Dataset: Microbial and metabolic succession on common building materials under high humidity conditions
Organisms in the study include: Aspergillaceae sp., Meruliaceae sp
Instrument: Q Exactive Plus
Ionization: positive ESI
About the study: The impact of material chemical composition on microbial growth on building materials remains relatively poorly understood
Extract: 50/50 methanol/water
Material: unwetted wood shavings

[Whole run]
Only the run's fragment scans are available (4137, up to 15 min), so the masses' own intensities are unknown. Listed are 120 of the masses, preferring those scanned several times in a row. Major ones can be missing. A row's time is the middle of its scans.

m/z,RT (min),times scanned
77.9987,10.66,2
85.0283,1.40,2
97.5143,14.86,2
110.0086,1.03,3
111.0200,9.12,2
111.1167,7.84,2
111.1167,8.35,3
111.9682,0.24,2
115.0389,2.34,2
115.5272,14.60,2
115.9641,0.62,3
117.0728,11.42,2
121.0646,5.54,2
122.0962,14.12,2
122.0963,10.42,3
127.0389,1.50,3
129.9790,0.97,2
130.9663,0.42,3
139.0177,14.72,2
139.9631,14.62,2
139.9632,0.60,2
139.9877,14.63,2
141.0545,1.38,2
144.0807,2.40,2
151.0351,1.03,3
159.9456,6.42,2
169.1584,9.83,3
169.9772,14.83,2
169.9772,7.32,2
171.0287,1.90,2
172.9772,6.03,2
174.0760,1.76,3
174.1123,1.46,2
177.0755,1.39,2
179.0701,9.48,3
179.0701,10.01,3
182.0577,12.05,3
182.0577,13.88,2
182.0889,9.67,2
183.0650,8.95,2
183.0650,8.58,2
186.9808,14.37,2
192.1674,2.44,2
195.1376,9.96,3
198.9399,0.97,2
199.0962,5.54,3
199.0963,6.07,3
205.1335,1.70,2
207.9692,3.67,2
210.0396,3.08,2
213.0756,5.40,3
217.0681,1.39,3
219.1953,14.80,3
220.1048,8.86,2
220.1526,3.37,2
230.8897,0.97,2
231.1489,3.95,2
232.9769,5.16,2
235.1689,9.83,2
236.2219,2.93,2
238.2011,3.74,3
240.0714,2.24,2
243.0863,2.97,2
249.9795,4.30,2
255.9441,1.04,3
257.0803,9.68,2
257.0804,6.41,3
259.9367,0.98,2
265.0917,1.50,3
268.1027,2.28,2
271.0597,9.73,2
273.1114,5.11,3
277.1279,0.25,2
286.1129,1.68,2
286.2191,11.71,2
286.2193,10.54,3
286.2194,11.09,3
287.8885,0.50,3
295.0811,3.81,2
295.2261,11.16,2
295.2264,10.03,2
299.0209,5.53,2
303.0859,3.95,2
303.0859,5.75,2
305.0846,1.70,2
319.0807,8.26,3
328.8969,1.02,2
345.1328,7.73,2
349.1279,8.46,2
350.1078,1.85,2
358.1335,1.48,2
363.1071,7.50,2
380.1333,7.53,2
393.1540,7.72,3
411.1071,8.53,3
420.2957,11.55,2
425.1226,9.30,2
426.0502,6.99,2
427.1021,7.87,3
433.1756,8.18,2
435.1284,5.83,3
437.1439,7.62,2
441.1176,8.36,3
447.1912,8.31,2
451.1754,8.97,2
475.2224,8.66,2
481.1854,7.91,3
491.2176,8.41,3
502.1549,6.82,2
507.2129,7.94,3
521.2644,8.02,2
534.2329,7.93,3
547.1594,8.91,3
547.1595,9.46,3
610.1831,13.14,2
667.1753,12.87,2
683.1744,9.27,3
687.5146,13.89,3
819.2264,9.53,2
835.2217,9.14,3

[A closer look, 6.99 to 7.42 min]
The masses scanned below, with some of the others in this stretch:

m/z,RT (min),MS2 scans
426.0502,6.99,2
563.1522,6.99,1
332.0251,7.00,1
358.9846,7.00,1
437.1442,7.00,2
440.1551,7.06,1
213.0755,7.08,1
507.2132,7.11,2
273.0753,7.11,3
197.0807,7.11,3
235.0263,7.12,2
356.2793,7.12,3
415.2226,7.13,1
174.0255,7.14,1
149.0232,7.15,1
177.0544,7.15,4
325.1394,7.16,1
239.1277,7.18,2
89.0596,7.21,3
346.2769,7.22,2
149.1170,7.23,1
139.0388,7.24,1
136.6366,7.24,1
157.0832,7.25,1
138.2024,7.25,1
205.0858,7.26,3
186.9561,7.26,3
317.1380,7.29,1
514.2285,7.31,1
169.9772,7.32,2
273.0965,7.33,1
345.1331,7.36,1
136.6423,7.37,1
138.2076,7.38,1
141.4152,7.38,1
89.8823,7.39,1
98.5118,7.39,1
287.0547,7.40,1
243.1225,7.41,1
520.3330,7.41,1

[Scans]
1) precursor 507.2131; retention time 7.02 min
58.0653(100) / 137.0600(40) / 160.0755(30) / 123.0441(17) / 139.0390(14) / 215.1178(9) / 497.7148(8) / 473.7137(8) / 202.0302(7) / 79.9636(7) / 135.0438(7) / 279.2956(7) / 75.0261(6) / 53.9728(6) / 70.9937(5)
Small ions: 139.0390 C7H7O3+, 137.0600 C8H9O2+, 123.0441 C7H7O2+, 58.0653 C3H8N+. Formula candidates: C23H36N2NaO7S+ 0.09. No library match.

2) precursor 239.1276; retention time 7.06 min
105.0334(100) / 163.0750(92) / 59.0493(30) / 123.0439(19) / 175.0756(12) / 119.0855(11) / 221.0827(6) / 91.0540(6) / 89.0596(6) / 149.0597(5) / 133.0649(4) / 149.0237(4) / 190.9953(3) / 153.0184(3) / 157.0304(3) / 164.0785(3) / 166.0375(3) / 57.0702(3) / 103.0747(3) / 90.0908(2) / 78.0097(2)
C13H19O4+; most likely C13H18O4 as [M+H]+. No structure assigned.
Annotated peaks:
- 59.0493 C3H7O+
- 89.0596 C4H9O2+
- 91.0540 C7H7+
- 105.0334 C7H5O+
- 119.0855 C9H11+
- 123.0439 C7H7O2+
- 133.0649 C9H9O+
- 149.0597 C9H9O2+ (loss of C4H10O2)
- 163.0750 C10H11O2+ (loss of C3H8O2)
- 175.0756 C11H11O2+
Structure candidates for C13H18O4 [M+H]+, most likely first:
- 2-[2-(2-methoxyethoxy)ethoxy]-1-phenylethanone, COCCOCCOCC(=O)c1ccccc1 (14%)
- 1-(2-hydroxypropoxy)propan-2-yl benzoate, CC(O)COCC(C)OC(=O)c1ccccc1 (9%)
- none of these (77%)

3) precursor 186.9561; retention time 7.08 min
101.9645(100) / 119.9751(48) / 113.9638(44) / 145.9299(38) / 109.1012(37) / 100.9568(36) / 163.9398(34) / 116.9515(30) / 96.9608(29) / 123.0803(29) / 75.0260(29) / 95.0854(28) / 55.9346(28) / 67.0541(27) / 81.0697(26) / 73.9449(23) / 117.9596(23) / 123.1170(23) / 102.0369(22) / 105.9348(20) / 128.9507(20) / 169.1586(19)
Reads as inorganic or metal-containing ion.

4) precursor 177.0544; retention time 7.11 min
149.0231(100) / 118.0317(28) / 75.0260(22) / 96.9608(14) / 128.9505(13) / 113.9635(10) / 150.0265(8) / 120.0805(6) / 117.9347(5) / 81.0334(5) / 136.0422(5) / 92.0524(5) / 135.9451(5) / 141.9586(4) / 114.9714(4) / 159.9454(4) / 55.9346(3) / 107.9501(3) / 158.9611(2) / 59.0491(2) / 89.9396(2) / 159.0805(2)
Likely Monoethyl phthalate, CCOC(=O)c1ccccc1C(=O)O or a close isomer (C10H10O4, [M+H-H2O]+).
Annotated peaks:
- 81.0334 C5H5O+ (loss of C5H4O2)
- 149.0231 C8H5O3+ (loss of C2H4)
Structure candidates for C10H10O4 [M+H-H2O]+, most likely first:
- Monoethyl phthalate, CCOC(=O)c1ccccc1C(=O)O (25%)
- none of these (75%)

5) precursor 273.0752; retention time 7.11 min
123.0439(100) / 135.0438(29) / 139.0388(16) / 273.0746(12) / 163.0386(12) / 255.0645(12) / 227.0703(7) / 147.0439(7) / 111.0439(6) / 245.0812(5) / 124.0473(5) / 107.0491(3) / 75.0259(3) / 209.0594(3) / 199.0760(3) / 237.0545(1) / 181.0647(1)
Level 3: related to the [M+H]+ ion of Melilitocarpan B, COc1ccc2c(c1O)OCC1c3ccc(O)cc3OC21, with -CH2 (-14.0157 Da). Formula C15H12O5, [M+H]+. The link is tentative.
Annotated peaks:
- 111.0439 C6H7O2+
- 123.0439 C7H7O2+
- 135.0438 C8H7O2+
- 139.0388 C7H7O3+
- 147.0439 C9H7O2+
- 163.0386 C9H7O3+
- 181.0647 C13H9O+ (loss of C2H4O4)
- 199.0760 C13H11O2+ (loss of C2H2O3)
- 209.0594 C14H9O2+ (loss of CH2O2 + H2O)
- 227.0703 C14H11O3+ (loss of CH2O2)
- 237.0545 C15H9O3+ (loss of 2 H2O)
- 245.0812 C14H13O4+ (loss of CO)
- 255.0645 C15H11O4+ (loss of H2O)
- 273.0746 C15H13O5+ precursor

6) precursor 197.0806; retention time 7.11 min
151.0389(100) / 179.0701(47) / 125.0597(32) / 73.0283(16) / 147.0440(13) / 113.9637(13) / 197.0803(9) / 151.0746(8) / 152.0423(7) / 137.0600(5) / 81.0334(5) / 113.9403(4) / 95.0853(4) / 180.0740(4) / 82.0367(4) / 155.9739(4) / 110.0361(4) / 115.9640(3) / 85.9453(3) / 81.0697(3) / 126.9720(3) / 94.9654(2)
[M+H]+ of C10H12O4; best candidate, uncertain: beta-Hydroxypropiovanillone, COc1cc(C(=O)CCO)ccc1O.
Annotated peaks:
- 73.0283 C3H5O2+
- 81.0334 C5H5O+
- 95.0853 C7H11+
- 125.0597 C7H9O2+ (loss of C3H4O2)
- 137.0600 C8H9O2+ (loss of C2H4O2)
- 147.0440 C9H7O2+
- 151.0389 C8H7O3+ (loss of C2H6O)
- 151.0746 C9H11O2+ (loss of CH2O2)
- 179.0701 C10H11O3+ (loss of H2O)
- 197.0803 C10H13O4+ precursor
Structure candidates for C10H12O4 [M+H]+, most likely first:
- beta-Hydroxypropiovanillone, COc1cc(C(=O)CCO)ccc1O (63%)
- 2,4'-dihydroxy-3'-methoxypropiophenone, COc1cc(C(=O)C(C)O)ccc1O (3%)
- none of these (34%)

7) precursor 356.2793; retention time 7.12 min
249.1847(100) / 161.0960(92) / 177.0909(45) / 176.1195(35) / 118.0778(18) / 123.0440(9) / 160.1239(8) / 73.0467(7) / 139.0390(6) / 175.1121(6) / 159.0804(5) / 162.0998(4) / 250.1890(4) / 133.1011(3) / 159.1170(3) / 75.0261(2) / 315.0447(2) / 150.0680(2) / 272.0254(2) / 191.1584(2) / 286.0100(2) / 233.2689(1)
Tentative composition C20H38NO4+.
Annotated peaks:
- 118.0778 C9H10+•
- 123.0440 C7H7O2+
- 139.0390 C7H7O3+
- 159.0804 C11H11O+
- 161.0960 C11H13O+
- 175.1121 C12H15O+
- 176.1195 C12H16O+•
- 177.0909 C11H13O2+

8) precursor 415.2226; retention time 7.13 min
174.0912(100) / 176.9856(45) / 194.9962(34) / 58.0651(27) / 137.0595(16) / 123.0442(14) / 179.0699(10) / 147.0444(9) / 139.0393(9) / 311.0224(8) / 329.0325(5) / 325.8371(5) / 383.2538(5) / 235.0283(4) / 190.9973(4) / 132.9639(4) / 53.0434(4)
Tentative composition C23H31N2O5+.
Annotated peaks:
- 58.0651 C3H8N+
- 123.0442 C7H7O2+
- 137.0595 C8H9O2+
- 139.0393 C7H7O3+
- 147.0444 C9H7O2+
- 174.0912 C11H12NO+
- 179.0699 C10H11O3+
Structure candidates for C23H30N2O5 [M+H]+, most likely first:
- Methyle reserpate, COC(=O)C1C2CC3c4[nH]c5cc(OC)ccc5c4CCN3CC2CC(O)C1OC (14%)
- none of these (86%)

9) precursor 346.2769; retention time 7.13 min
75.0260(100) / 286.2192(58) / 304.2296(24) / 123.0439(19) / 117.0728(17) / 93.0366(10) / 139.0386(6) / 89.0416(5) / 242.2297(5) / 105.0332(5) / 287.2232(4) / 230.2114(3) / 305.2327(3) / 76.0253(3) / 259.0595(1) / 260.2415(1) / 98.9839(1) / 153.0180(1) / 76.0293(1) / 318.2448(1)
Neutral losses: C3H6 to 304.2296. Formula candidates: C19H40NO2S+ 0.64. Top candidate: [M+H]+ of C19H39NO2S. Assuming C19H40NO2S+: peaks explained: 304.2296 C16H34NO2S+, 286.2192 C16H32NOS+, 117.0728 C6H13S+, 93.0366 C3H9OS+, 89.0416 C4H9S+, 75.0260 C3H7S+. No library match.

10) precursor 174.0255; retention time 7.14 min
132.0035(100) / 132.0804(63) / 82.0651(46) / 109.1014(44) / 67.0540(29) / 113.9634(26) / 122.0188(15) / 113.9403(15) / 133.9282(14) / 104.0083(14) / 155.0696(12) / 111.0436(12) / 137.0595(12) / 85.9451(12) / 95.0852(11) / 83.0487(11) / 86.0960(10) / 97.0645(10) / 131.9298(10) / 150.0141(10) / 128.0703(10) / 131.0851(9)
No confident formula. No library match.

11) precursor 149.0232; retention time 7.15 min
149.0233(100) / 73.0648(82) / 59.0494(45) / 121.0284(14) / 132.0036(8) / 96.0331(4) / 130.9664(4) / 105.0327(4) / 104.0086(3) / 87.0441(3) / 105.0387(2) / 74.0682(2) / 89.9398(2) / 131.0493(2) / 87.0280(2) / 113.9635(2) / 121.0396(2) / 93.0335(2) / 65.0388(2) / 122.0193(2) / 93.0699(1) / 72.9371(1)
Tentative composition C8H5O3+. Possibly formed in the source.

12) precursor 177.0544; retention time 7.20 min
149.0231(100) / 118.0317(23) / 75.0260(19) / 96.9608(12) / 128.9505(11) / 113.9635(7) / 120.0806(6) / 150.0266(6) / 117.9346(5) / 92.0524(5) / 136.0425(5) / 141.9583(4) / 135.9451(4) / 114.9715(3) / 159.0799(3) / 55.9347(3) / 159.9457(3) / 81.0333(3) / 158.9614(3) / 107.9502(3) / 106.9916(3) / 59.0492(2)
[M+H-H2O]+ of C10H10O4; best candidate, uncertain: Monoethyl phthalate, CCOC(=O)c1ccccc1C(=O)O.
Annotated peaks:
- 149.0231 C8H5O3+ (loss of C2H4)
Structure candidates for C10H10O4 [M+H-H2O]+, most likely first:
- Monoethyl phthalate, CCOC(=O)c1ccccc1C(=O)O (51%)
- none of these (49%)

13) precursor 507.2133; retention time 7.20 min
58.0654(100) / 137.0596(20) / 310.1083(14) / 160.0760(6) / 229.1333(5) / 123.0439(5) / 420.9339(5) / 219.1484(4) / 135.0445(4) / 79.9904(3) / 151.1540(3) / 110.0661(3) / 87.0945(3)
Small ions: 58.0654 C3H8N+. Formula candidates: C28H31N2O7+ 0.15. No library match.

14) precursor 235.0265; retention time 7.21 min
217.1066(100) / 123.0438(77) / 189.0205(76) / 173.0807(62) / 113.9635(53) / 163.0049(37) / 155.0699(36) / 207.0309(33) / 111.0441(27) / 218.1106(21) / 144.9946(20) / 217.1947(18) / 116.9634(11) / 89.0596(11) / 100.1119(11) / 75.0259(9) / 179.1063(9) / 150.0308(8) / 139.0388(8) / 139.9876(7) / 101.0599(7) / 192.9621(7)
Neutral losses: CO to 207.0309, CH2O2 to 189.0205, SO3 to 155.0699. Small ions: 155.0699 C8H11O3+, 139.0388 C7H7O3+, 123.0438 C7H7O2+, 111.0441 C6H7O2+, 101.0599 C5H9O2+, 89.0596 C4H9O2+. No confident formula. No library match.

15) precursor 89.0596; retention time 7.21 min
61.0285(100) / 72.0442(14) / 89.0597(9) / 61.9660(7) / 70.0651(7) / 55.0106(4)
[M+H]+ of C4H8O2; a weak lead is Ethyl acetate, CCOC(C)=O or something close to it.
Annotated peaks:
- 61.0285 C2H5O2+ (loss of C2H4)
- 89.0597 C4H9O2+ precursor
Structure candidates for C4H8O2 [M+H]+, most likely first:
- Ethyl acetate, CCOC(C)=O (40%)
- none of these (60%)

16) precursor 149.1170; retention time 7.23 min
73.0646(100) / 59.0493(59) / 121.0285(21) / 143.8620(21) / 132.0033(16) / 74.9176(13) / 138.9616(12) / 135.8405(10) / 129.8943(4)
C7H17O3+; most likely C7H16O3 as [M+H]+. No structure assigned.
Annotated peaks:
- 59.0493 C3H7O+ (loss of C4H10O2)
- 73.0646 C4H9O+ (loss of C3H8O2)

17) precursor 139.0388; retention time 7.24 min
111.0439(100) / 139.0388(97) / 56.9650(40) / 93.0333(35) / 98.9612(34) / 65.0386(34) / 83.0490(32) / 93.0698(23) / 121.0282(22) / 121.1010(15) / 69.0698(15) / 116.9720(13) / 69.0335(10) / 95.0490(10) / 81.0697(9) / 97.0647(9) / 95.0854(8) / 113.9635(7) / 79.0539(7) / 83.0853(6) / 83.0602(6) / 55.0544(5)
Composition C7H7O3+; not identified further.
Annotated peaks:
- 55.0544 C4H7+ (loss of C3O3)
- 65.0386 C5H5+ (loss of C2H2O3)
- 69.0335 C4H5O+ (loss of C3H2O2)
- 83.0490 C5H7O+ (loss of C2O2)
- 93.0333 C6H5O+ (loss of CH2O2)
- 95.0490 C6H7O+ (loss of CO2)
- 111.0439 C6H7O2+ (loss of CO)
- 121.0282 C7H5O2+ (loss of H2O)
- 139.0388 C7H7O3+ precursor

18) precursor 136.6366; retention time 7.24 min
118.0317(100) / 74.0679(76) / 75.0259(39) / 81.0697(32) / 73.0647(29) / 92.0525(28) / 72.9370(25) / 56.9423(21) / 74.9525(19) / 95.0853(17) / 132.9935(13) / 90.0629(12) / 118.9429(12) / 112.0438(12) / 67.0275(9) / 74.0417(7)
No confident formula. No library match.

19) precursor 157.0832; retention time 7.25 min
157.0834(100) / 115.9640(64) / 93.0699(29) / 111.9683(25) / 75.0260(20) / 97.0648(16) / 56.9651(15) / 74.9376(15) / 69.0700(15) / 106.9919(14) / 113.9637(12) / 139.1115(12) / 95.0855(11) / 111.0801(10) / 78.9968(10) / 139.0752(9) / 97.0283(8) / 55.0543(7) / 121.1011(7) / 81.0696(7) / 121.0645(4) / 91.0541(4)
Tentative composition C6H14NaO3+. Another ion of the same compound would help confirm this. Much of the strong signal is not assigned to this ion.

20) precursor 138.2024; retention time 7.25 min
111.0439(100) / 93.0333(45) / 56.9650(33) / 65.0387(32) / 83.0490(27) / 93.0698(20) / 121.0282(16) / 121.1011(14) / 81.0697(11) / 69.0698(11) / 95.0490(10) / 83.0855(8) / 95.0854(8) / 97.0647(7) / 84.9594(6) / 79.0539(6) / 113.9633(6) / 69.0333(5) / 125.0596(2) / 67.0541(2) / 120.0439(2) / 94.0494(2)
No confident formula. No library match.

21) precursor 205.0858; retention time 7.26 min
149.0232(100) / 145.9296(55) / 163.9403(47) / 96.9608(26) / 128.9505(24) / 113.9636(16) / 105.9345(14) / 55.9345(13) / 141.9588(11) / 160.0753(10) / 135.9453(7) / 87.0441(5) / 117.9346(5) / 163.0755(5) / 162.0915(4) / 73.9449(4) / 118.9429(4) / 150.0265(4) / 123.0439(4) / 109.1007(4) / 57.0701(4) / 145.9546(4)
[M+H-H2O]+ of C12H14O4; best candidate, uncertain: Monobutyl phthalate, CCCCOC(=O)c1ccccc1C(=O)O. Much of the strong signal is not assigned to this ion.

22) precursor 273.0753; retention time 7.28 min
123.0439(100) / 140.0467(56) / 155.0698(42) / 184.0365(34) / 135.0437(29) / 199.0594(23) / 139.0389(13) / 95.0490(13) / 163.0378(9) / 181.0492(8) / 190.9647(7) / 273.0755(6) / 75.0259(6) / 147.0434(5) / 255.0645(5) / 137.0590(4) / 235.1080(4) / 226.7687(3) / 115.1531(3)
Composition C15H13O5+; not identified further.
Annotated peaks:
- 95.0490 C6H7O+
- 123.0439 C7H7O2+
- 135.0437 C8H7O2+
- 139.0389 C7H7O3+
- 140.0467 C7H8O3+•
- 147.0434 C9H7O2+
- 181.0492 C9H9O4+ (loss of C6H4O)
- 184.0365 C8H8O5+•
- 255.0645 C15H11O4+ (loss of H2O)
- 273.0755 C15H13O5+ precursor
Structure candidates, most likely first:
- epicatechin, Oc1cc(O)c2c(c1)OC(c1ccc(O)c(O)c1)C(O)C2 as [M+H-H2O]+ (11%)
- Oc1ccc2c(c1)OCC1c3c(O)cc(O)cc3OC21 as [M+H]+ (in silico) (5%)
- none of these (84%)

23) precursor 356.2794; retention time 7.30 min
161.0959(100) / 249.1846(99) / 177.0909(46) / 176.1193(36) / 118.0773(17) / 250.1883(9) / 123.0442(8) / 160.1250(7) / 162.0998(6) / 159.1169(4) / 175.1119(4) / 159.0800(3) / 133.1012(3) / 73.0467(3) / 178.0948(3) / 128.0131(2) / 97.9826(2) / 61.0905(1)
[M+NH4]+ of C20H34O4; best candidate, uncertain: 1,4-bis(2-tert-butylperoxypropan-2-yl)benzene, CC(C)(C)OOC(C)(C)c1ccc(C(C)(C)OOC(C)(C)C)cc1.
Annotated peaks:
- 118.0773 C9H10+•
- 123.0442 C7H7O2+
- 161.0959 C11H13O+
- 176.1193 C12H16O+•
- 177.0909 C11H13O2+
Structure candidates for C20H34O4 [M+NH4]+, most likely first:
- 1,4-bis(2-tert-butylperoxypropan-2-yl)benzene, CC(C)(C)OOC(C)(C)c1ccc(C(C)(C)OOC(C)(C)C)cc1 (57%)
- none of these (43%)

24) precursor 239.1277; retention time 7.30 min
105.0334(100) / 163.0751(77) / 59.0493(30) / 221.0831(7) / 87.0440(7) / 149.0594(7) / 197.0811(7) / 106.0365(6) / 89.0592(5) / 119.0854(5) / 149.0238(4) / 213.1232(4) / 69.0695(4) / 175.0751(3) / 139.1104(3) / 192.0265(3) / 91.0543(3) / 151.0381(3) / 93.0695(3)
C13H19O4+; most likely C13H18O4 as [M+H]+. No structure assigned.
Annotated peaks:
- 59.0493 C3H7O+
- 87.0440 C4H7O2+
- 89.0592 C4H9O2+
- 105.0334 C7H5O+
- 119.0854 C9H11+
- 149.0594 C9H9O2+ (loss of C4H10O2)
- 163.0751 C10H11O2+ (loss of C3H8O2)
- 197.0811 C10H13O4+ (loss of C3H6)
Structure candidates for C13H18O4 [M+H]+, most likely first:
- 2-[2-(2-methoxyethoxy)ethoxy]-1-phenylethanone, COCCOCCOCC(=O)c1ccccc1 (14%)
- 1-(2-hydroxypropoxy)propan-2-yl benzoate, CC(O)COCC(C)OC(=O)c1ccccc1 (9%)
- none of these (77%)

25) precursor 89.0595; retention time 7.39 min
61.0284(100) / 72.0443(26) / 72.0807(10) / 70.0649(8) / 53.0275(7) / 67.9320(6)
Composition C4H9O2+; not identified further. Possibly formed in the source.
Annotated peaks:
- 61.0284 C2H5O2+ (loss of C2H4)

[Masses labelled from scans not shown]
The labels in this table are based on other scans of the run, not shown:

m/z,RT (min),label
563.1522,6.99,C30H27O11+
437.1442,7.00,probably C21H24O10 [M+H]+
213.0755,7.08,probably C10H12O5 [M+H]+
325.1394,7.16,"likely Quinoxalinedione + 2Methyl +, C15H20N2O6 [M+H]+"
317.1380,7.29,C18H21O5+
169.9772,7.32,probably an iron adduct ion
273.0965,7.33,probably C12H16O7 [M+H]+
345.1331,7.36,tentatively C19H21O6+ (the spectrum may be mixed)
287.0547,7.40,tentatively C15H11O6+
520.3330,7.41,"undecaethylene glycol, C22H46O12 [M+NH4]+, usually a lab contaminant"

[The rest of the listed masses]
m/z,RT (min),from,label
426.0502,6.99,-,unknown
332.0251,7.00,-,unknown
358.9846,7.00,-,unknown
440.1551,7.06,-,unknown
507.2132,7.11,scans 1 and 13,unknown
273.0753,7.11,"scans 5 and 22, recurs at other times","probably C15H12O5 [M+H]+ (perhaps background, or a peak's tail)"
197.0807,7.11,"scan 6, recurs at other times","tentatively beta-Hydroxypropiovanillone, C10H12O4 [M+H]+ (perhaps background, or a peak's tail)"
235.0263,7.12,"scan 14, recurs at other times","unknown (perhaps background, or a peak's tail)"
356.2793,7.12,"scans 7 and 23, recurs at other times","tentatively 1,4-bis(2-tert-butylperoxypropan-2-yl)benzene, C20H34O4 [M+NH4]+, usually a lab contaminant (perhaps background, or a peak's tail)"
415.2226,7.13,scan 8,tentatively C23H31N2O5+
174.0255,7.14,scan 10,unknown
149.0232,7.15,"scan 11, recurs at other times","tentatively C8H5O3+ (perhaps background, or a peak's tail)"
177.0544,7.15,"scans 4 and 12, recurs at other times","likely Monoethyl phthalate or an isomer, C10H10O4 [M+H-H2O]+, usually a lab contaminant (perhaps background, or a peak's tail)"
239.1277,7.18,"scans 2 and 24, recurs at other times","probably C13H18O4 [M+H]+ (perhaps background, or a peak's tail)"
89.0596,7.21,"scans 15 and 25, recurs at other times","tentatively Ethyl acetate or an isomer, C4H8O2 [M+H]+, usually a lab contaminant (perhaps background, or a peak's tail)"
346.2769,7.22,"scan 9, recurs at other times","unknown (perhaps background, or a peak's tail)"
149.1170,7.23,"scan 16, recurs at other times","probably C7H16O3 [M+H]+ (perhaps background, or a peak's tail)"
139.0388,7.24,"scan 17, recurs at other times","C7H7O3+ (perhaps background, or a peak's tail)"
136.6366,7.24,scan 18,unknown
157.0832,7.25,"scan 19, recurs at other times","tentatively C6H14NaO3+ (the spectrum may be mixed) (perhaps background, or a peak's tail)"
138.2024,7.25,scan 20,unknown
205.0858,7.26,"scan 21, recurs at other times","tentatively Monobutyl phthalate, C12H14O4 [M+H-H2O]+ (the spectrum may be mixed), usually a lab contaminant (perhaps background, or a peak's tail)"
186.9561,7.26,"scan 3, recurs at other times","probably an inorganic or metal-containing ion (perhaps background, or a peak's tail)"
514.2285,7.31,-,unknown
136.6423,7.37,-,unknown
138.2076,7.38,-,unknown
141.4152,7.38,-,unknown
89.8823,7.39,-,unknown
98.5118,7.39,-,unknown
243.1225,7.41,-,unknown